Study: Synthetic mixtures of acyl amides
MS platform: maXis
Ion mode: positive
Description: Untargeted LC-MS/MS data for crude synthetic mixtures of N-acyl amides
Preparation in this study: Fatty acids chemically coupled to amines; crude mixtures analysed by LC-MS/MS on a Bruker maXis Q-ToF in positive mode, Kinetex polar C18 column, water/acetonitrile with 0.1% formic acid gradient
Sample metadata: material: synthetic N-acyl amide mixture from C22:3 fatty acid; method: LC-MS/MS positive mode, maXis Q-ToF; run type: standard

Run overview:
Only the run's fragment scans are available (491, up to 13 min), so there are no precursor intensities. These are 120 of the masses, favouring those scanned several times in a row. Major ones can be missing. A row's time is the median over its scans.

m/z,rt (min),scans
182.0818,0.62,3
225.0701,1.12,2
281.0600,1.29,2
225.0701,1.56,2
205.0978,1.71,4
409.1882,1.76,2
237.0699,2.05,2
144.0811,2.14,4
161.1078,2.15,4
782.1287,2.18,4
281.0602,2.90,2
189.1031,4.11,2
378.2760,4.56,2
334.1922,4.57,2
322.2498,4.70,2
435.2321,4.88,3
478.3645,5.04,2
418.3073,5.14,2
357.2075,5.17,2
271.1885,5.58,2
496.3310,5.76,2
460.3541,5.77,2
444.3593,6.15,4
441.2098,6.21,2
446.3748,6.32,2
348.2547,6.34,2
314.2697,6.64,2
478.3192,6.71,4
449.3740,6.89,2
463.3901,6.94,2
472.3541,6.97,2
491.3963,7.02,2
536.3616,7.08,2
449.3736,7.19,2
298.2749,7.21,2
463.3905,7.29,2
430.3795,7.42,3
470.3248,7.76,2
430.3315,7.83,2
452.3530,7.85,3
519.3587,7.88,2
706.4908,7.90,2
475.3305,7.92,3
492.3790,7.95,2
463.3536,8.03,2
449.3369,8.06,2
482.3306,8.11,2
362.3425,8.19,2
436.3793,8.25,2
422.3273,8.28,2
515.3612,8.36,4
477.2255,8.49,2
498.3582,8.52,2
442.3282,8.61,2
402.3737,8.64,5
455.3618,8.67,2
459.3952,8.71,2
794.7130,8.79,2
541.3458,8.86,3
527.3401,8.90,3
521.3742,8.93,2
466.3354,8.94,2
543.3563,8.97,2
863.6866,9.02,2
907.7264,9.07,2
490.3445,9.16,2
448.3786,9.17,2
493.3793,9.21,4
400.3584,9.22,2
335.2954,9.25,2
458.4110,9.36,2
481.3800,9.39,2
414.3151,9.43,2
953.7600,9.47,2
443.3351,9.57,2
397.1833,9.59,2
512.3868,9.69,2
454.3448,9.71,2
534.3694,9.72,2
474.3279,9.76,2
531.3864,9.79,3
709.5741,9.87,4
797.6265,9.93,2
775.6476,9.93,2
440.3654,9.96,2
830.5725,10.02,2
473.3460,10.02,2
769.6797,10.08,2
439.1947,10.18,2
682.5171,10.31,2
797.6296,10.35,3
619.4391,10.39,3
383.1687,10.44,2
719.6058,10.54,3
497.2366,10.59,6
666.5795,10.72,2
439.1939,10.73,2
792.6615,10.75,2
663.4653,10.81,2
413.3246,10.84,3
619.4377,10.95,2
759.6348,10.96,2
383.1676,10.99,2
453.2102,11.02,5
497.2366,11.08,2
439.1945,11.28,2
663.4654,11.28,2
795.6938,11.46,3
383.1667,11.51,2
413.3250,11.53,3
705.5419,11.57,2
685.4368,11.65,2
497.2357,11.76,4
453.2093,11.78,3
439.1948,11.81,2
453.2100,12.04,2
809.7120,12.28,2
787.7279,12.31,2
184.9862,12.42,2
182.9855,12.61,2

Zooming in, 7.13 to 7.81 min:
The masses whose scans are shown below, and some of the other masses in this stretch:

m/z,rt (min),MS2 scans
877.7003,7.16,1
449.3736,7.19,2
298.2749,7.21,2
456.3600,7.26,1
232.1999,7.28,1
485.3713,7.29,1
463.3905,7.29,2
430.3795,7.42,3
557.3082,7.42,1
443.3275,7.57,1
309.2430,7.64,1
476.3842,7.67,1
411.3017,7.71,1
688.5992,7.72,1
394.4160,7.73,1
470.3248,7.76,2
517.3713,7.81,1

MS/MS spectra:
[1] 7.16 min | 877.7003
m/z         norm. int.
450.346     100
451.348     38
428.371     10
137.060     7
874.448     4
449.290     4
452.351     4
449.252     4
C54H90N6NaO2+; most likely C27H45N3O as [2M+Na]+. No structure assigned. Likely class: Fatty Acyls. Another ion of the same compound would help confirm this.
Peak formulas, by exact mass: 137.060: C8H9O2+; 428.371: C24H47N5Na+; 450.346: C27H45N3NaO+

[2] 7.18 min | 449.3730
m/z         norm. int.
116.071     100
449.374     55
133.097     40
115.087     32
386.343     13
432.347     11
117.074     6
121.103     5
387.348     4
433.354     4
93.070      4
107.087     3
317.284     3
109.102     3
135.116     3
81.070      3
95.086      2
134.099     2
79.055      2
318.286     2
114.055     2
C27H49N2O3+; most likely C27H48N2O3 as [M+H]+. No structure assigned. Likely class: Carboxylic acids and derivatives.
Peak formulas, by exact mass: 115.087: C5H11N2O+; 116.071: C5H10NO2+; 133.097: C5H13N2O2+; 386.343: C26H44NO+ loss of CH5NO2; 432.347: C27H46NO3+ loss of NH3; 449.374: precursor

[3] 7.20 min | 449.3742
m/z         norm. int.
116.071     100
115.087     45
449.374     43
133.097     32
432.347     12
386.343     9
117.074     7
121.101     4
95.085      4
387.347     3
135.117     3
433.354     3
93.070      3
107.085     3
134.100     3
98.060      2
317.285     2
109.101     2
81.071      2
C27H49N2O3+; most likely C27H48N2O3 as [M+H]+. No structure assigned. Likely class: Carboxylic acids and derivatives.
Peak formulas, by exact mass: 115.087: C5H11N2O+; 116.071: C5H10NO2+; 121.101: C9H13+; 133.097: C5H13N2O2+; 386.343: C26H44NO+ loss of CH5NO2; 432.347: C27H46NO3+ loss of NH3; 449.374: precursor

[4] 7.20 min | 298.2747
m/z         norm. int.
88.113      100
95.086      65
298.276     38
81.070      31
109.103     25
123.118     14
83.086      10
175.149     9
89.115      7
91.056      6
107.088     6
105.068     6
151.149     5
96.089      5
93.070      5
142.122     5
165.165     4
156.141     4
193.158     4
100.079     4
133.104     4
C18H36NO2+; most likely C18H35NO2 as [M+H]+. No structure assigned.
Peak formulas, by exact mass: 81.070: C6H9+; 83.086: C6H11+; 88.113: C5H14N+; 93.070: C7H9+; 95.086: C7H11+; 123.118: C9H15+; 151.149: C11H19+; 298.276: precursor

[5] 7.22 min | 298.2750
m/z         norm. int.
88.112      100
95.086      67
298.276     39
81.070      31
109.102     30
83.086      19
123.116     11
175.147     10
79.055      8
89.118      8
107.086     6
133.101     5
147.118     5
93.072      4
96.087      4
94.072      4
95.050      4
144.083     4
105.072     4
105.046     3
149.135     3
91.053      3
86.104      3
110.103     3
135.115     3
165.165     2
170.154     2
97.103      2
C18H36NO2+; most likely C18H35NO2 as [M+H]+. No structure assigned.
Peak formulas, by exact mass: 81.070: C6H9+; 83.086: C6H11+; 88.112: C5H14N+; 95.086: C7H11+; 107.086: C8H11+; 109.102: C8H13+; 133.101: C10H13+; 147.118: C11H15+; 298.276: precursor

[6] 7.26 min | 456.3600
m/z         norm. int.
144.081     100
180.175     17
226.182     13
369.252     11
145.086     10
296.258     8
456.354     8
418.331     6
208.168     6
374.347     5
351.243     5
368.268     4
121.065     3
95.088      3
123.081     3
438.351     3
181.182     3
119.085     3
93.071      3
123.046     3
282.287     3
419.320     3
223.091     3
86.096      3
Ion formula probably C28H46N3O2+.
Possible structures for C28H45N3O2 [M+H]+ (probability): CCCCCNC(=O)CCCCCCCCCCCC(=O)NCCc1c[nH]c2ccccc12 (in silico) 0.13; not listed 0.87
Peak formulas, by exact mass: 180.175: C12H22N+; 226.182: C13H24NO2+; 296.258: C18H34NO2+; 456.354: precursor

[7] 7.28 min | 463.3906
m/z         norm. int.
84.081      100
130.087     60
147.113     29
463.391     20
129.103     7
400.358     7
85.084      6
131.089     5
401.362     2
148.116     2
C28H51N2O3+; most likely C28H50N2O3 as [M+H]+. No structure assigned. Likely class: Carboxylic acids and derivatives.
Peak formulas, by exact mass: 84.081: C5H10N+; 129.103: C6H13N2O+; 130.087: C6H12NO2+; 147.113: C6H15N2O2+; 400.358: C27H46NO+ loss of CH5NO2; 463.391: precursor

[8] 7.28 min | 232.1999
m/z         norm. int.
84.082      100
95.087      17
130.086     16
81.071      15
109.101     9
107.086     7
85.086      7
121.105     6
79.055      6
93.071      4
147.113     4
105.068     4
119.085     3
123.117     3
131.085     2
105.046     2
No formula scored well. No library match.

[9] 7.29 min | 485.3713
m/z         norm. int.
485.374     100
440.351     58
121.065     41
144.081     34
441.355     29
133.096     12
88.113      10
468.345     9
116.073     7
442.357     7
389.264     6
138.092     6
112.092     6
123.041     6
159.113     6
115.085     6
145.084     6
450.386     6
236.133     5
Elutes with scan 7, and together they fit one molecule, C28H50N2O3, as [M+H]+ there and [M+Na]+ here. That would make the ion C28H50N2NaO3+.
Peak formulas, by exact mass: 88.113: C5H14N+; 121.065: C8H9O+; 138.092: C8H12NO+; 159.113: C7H15N2O2+; 440.351: C27H47NNaO2+ loss of CH3NO; 468.345: C28H47NNaO3+ loss of NH3; 485.374: precursor

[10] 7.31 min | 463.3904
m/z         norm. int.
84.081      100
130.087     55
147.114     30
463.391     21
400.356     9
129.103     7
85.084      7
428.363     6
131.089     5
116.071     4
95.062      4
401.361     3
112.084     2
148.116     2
C28H51N2O3+; most likely C28H50N2O3 as [M+H]+. No structure assigned. Likely class: Carboxylic acids and derivatives.
Peak formulas, by exact mass: 84.081: C5H10N+; 129.103: C6H13N2O+; 130.087: C6H12NO2+; 147.114: C6H15N2O2+; 400.356: C27H46NO+ loss of CH5NO2; 463.391: precursor

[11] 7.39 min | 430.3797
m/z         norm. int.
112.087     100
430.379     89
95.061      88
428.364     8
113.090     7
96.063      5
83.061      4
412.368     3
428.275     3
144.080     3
C27H48N3O+; most likely C27H47N3O as [M+H]+. No structure assigned. Likely class: Fatty Acyls.
Possible structures for C27H47N3O [M+H]+ (probability): CCCCCCC=CCC=CCCCCCCCCCCC(=O)NCCc1ncc[nH]1 (in silico) 0.11; not listed 0.89
Peak formulas, by exact mass: 95.061: C5H7N2+; 112.087: C5H10N3+; 430.379: precursor

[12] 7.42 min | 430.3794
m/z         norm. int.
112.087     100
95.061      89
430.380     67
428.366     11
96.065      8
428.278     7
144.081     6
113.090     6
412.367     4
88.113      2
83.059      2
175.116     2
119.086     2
C27H48N3O+; most likely C27H47N3O as [M+H]+. No structure assigned. Likely class: Fatty Acyls.
Possible structures for C27H47N3O [M+H]+ (probability): CCCCCCC=CCC=CCCCCCCCCCCC(=O)NCCc1ncc[nH]1 (in silico) 0.11; not listed 0.89
Peak formulas, by exact mass: 95.061: C5H7N2+; 112.087: C5H10N3+; 430.380: precursor

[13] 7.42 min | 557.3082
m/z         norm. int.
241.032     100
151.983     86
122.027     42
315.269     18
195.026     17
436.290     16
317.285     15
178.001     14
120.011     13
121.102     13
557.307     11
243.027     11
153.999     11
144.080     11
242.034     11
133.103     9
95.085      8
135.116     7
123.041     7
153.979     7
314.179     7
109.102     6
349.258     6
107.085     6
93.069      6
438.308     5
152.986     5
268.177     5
Small ions: 121.102 C9H13+, 109.102 C8H13+, 107.085 C8H11+, 95.085 C7H11+. No formula scored well. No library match.

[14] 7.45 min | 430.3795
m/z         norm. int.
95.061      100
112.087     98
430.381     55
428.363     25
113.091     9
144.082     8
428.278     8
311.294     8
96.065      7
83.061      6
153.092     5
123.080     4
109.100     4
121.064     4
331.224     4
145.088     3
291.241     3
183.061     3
C27H48N3O+; most likely C27H47N3O as [M+H]+. No structure assigned. Likely class: Fatty Acyls.
Possible structures for C27H47N3O [M+H]+ (probability): CCCCCCC=CCC=CCCCCCCCCCCC(=O)NCCc1ncc[nH]1 (in silico) 0.11; not listed 0.89
Peak formulas, by exact mass: 83.061: C4H7N2+; 95.061: C5H7N2+; 112.087: C5H10N3+; 123.080: C8H11O+; 430.381: precursor

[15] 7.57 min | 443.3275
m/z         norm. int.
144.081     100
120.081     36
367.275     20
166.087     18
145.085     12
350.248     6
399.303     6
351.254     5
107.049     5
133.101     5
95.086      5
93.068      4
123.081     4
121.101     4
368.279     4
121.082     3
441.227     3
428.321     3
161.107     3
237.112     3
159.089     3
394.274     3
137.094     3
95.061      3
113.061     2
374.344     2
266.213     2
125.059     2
C27H43N2O3+; most likely C27H42N2O3 as [M+H]+. No structure assigned.
Possible structures for C27H42N2O3 [M+H]+ (probability): O=C(O)CCCCCCCCCCCCCCCC(=O)NCCc1c[nH]c2ccccc12 (in silico) 0.12; CC(=O)OCCCCCCCCCCCCCCC(=O)NCCc1c[nH]c2ccccc12 (in silico) 0.04; not listed 0.84
Peak formulas, by exact mass: 95.086: C7H11+; 107.049: C7H7O+; 120.081: C8H10N+; 133.101: C10H13+; 166.087: C9H12NO2+; 350.248: C24H32NO+; 367.275: C24H35N2O+ loss of C3H8O2; 399.303: C25H39N2O2+ loss of C2H4O

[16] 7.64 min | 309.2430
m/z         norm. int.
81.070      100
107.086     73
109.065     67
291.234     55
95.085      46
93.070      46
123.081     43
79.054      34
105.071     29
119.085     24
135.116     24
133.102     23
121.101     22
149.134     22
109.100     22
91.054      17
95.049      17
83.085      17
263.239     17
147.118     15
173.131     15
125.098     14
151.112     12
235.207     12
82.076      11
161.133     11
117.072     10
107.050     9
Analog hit: FA 18:2;O3 | [M+H-2H2O]+ | delta +16.0313 | +CH4. That gives C19H33O3+. Treat the relationship as a lead only.
Peak formulas, by exact mass: 79.054: C6H7+; 81.070: C6H9+; 83.085: C6H11+; 91.054: C7H7+; 93.070: C7H9+; 95.049: C6H7O+; 95.085: C7H11+; 105.071: C8H9+; 107.050: C7H7O+; 107.086: C8H11+; 109.065: C7H9O+; 119.085: C9H11+; 121.101: C9H13+; 123.081: C8H11O+; 135.116: C10H15+; 147.118: C11H15+; 149.134: C11H17+; 151.112: C10H15O+; 161.133: C12H17+; 291.234: C19H31O2+ loss of H2O

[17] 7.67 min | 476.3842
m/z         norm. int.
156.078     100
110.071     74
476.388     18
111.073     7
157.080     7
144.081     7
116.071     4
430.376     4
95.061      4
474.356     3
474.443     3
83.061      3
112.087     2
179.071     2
C28H50N3O3+; most likely C28H49N3O3 as [M+H]+. No structure assigned. Likely class: Carboxylic acids and derivatives.
Possible structures for C28H49N3O3 [M+H]+ (probability): CCCCCCCCCCC=CCCCCCCCCCC(=O)NC(Cc1ncc[nH]1)C(=O)O (in silico) 0.12; not listed 0.88
Peak formulas, by exact mass: 110.071: C5H8N3+; 116.071: C5H10NO2+; 156.078: C6H10N3O2+; 476.388: precursor

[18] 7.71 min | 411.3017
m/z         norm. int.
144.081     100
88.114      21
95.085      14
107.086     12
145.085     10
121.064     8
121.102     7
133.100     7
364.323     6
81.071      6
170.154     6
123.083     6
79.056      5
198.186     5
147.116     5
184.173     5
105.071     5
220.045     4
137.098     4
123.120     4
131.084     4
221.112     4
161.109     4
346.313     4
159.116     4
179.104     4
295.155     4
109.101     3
Ion formula probably C26H39N2O2+.
Peak formulas, by exact mass: 95.085: C7H11+; 107.086: C8H11+; 121.064: C8H9O+; 147.116: C11H15+; 170.154: C10H20NO+; 198.186: C12H24NO+

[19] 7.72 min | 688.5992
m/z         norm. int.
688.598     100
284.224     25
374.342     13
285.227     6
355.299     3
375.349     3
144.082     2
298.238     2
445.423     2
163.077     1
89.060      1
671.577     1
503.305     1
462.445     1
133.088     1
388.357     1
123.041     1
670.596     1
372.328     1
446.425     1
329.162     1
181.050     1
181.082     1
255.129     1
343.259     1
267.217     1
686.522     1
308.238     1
Small ions: 89.060 C4H9O2+. Ranked ion formulas (unconfirmed): C42H78N3O4+, score 0.23. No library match.

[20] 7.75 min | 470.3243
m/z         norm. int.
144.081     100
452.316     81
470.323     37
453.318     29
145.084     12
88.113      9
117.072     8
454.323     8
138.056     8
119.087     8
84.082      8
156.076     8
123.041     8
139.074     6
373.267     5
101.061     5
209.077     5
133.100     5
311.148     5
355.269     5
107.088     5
Ion formula probably C27H45NNaO4+. Another ion of the same compound would help confirm this.
Peak formulas, by exact mass: 84.082: C5H10N+; 88.113: C5H14N+; 101.061: C5H9O2+; 123.041: C5H8NaO2+; 138.056: C7H8NO2+; 452.316: C27H43NNaO3+ loss of H2O; 470.323: precursor

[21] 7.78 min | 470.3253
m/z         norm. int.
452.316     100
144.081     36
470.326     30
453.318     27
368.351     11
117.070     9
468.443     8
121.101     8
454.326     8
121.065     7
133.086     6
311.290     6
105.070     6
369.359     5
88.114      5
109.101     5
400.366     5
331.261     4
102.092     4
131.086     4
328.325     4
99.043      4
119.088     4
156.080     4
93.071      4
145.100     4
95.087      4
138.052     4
Neutral losses: H2O to 452.316. Ranked ion formulas (unconfirmed): C29H44NO4+, score 0.84; C27H45NNaO4+, score 0.12. Top candidate: [M+H]+ of C29H43NO4. If C29H44NO4+: assigned product ions: 452.316 C29H42NO3+, 131.086 C10H11+, 121.101 C9H13+, 121.065 C8H9O+, 117.070 C9H9+, 109.101 C8H13+, 105.070 C8H9+, 102.092 C5H12NO+. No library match.

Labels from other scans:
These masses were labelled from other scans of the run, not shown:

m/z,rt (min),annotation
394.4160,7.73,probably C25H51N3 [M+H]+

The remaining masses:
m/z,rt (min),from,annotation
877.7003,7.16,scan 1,probably C27H45N3O [2M+Na]+
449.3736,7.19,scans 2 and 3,probably C27H48N2O3 [M+H]+
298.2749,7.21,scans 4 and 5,probably C18H35NO2 [M+H]+
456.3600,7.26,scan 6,tentatively C28H46N3O2+
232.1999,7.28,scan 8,unknown
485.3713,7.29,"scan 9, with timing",probably [M+Na]+ of the molecule that gives 463.3905 (C28H50N2O3)
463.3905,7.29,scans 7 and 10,probably C28H50N2O3 [M+H]+
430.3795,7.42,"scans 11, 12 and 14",probably C27H47N3O [M+H]+
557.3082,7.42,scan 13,unknown
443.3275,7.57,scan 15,probably C27H42N2O3 [M+H]+
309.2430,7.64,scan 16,C19H33O3+
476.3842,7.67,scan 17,probably C28H49N3O3 [M+H]+
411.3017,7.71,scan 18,tentatively C26H39N2O2+
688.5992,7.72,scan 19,unknown
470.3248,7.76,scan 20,tentatively C27H45NNaO4+
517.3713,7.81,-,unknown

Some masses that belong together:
- At 7.29 min, 2 masses probably come from one molecule, C28H50N2O3: 463.3905 [M+H]+ and 485.3713 [M+Na]+.